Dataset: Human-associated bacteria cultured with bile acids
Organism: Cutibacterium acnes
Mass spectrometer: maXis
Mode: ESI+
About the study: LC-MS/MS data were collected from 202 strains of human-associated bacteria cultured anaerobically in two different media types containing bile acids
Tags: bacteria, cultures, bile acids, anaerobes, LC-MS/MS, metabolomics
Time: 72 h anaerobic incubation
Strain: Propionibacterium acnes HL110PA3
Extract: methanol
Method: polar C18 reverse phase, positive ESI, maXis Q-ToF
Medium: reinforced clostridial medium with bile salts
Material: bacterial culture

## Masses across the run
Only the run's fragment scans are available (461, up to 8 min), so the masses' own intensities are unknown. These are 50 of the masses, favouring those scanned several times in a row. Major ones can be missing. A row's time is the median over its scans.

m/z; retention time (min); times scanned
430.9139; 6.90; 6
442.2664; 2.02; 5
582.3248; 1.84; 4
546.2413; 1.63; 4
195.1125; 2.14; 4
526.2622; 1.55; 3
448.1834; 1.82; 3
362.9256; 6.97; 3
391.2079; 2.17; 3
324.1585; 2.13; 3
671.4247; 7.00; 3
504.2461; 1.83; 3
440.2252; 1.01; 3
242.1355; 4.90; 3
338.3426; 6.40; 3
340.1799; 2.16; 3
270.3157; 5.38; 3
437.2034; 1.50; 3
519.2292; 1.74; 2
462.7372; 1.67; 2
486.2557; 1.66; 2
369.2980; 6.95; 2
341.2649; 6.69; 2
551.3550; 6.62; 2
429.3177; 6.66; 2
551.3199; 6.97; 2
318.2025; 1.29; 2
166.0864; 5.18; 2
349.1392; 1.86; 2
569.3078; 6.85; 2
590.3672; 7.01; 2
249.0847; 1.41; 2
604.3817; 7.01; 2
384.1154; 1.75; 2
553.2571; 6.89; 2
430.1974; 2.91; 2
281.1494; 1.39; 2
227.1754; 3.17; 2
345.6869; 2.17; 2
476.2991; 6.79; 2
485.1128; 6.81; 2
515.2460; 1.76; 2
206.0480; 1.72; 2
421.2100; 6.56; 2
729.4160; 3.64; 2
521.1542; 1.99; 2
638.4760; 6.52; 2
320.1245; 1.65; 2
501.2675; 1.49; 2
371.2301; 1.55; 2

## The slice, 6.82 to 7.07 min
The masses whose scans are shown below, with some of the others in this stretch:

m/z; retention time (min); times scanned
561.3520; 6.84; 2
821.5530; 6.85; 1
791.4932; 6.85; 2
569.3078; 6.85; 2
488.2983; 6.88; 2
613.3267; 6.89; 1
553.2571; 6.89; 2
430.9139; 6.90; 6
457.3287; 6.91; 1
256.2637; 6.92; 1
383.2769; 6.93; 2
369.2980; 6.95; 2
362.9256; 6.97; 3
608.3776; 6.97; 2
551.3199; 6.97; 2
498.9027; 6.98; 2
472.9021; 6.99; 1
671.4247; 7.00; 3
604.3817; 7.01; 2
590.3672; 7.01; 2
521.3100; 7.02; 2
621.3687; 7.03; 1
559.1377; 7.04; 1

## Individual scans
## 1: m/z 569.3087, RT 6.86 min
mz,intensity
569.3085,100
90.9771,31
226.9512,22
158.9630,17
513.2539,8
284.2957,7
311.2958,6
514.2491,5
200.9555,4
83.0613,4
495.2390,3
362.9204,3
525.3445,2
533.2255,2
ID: Best ion formula, uncertain: C31H46NaO8+. A better scan would help confirm this.

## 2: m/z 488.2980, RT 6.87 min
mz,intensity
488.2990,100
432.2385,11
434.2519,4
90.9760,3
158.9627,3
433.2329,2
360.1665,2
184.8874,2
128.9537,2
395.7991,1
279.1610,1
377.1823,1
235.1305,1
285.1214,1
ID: Best ion formula, uncertain: C26H43NNaO6+. A better scan would help confirm this.

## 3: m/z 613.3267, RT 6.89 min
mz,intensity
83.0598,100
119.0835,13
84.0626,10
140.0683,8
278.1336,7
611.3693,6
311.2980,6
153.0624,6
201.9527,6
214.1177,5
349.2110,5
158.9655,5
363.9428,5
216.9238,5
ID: Best ion formula, uncertain: C34H37N12+. A better scan would help confirm this. Confidence 0.76.
Assigned peaks:
83.0598 = C4H7N2+

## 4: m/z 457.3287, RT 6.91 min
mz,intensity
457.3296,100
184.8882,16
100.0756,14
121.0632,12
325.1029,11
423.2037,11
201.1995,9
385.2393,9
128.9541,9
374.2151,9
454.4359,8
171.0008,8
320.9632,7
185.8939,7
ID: Best ion formula, uncertain: C27H46NaO4+. Another ion of the same compound would help confirm this.

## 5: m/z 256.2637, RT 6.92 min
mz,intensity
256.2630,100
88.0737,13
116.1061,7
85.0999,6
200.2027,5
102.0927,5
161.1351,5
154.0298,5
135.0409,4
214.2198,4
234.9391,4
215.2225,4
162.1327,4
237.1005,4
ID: Likely formula C16H33NO ([M+H]+, ion C16H34NO+).

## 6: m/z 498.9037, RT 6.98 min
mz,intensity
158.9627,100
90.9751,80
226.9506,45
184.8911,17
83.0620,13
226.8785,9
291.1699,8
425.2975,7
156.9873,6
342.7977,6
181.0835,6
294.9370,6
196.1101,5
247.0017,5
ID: Likely salt cluster ion. Confidence 0.80.

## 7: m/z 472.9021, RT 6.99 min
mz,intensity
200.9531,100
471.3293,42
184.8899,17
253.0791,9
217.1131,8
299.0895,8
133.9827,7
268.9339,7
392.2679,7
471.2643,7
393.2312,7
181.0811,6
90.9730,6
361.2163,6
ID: Likely inorganic or metal-containing ion. A better scan would help confirm this. Confidence 0.72.

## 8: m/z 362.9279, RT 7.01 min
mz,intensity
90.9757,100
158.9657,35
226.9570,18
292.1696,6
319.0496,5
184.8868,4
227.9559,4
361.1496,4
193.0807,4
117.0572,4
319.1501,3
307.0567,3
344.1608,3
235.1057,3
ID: Likely salt cluster ion. Confidence 0.80.

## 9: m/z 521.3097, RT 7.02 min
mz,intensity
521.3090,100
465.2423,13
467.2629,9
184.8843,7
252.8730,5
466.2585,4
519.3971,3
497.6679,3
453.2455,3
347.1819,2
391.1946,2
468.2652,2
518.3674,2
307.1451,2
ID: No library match. Formula: undetermined. Neutral losses: C5H8 to 453.2455.

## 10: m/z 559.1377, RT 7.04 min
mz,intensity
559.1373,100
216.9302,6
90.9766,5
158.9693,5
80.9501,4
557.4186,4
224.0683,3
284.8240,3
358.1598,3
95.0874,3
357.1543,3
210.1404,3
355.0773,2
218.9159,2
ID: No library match. Formula: undetermined.

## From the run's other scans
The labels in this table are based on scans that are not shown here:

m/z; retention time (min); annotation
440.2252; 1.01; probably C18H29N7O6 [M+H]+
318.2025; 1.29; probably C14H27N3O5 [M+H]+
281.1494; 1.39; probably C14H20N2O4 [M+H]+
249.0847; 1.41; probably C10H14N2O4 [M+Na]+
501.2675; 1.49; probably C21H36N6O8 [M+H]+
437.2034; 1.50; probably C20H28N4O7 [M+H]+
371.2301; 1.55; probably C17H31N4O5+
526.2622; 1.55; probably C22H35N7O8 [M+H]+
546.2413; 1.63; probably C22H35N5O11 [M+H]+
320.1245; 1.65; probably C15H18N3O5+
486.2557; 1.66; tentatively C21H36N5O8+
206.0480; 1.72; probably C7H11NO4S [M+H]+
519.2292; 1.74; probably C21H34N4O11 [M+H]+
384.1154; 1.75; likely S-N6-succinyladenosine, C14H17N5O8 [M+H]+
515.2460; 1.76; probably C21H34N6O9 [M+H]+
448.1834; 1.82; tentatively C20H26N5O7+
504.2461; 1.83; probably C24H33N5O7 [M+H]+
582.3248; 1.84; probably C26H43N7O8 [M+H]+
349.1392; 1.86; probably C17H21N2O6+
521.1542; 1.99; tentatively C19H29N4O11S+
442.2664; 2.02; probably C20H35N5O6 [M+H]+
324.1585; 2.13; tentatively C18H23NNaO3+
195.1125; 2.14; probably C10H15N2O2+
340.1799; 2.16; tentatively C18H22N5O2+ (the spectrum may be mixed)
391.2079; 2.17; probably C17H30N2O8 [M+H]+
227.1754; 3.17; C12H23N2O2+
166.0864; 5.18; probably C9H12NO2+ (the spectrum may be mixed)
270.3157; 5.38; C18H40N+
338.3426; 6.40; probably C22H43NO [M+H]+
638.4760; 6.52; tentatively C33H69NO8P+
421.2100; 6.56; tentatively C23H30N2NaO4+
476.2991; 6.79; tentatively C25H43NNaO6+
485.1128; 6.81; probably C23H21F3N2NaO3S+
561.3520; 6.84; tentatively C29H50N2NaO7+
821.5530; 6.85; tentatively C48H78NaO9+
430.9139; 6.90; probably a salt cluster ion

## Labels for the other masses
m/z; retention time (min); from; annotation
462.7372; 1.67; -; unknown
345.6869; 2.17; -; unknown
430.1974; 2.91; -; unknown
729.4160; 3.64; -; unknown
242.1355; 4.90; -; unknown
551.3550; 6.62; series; likely an ethoxylated polymer, one of a series 44.026 Da apart in neutral mass
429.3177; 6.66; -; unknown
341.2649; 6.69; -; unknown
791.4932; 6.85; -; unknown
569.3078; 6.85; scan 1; tentatively C31H46NaO8+
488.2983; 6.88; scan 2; tentatively C26H43NNaO6+
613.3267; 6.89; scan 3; tentatively C34H37N12+
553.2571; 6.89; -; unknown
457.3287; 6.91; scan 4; tentatively C27H46NaO4+
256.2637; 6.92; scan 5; probably C16H33NO [M+H]+
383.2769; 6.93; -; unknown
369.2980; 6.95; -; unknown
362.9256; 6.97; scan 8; probably a salt cluster ion
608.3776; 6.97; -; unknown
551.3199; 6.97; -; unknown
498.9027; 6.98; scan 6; probably a salt cluster ion
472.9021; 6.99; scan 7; probably an inorganic or metal-containing ion
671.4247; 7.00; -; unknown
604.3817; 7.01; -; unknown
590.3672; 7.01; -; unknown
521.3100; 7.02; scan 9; unknown
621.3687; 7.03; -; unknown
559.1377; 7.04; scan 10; unknown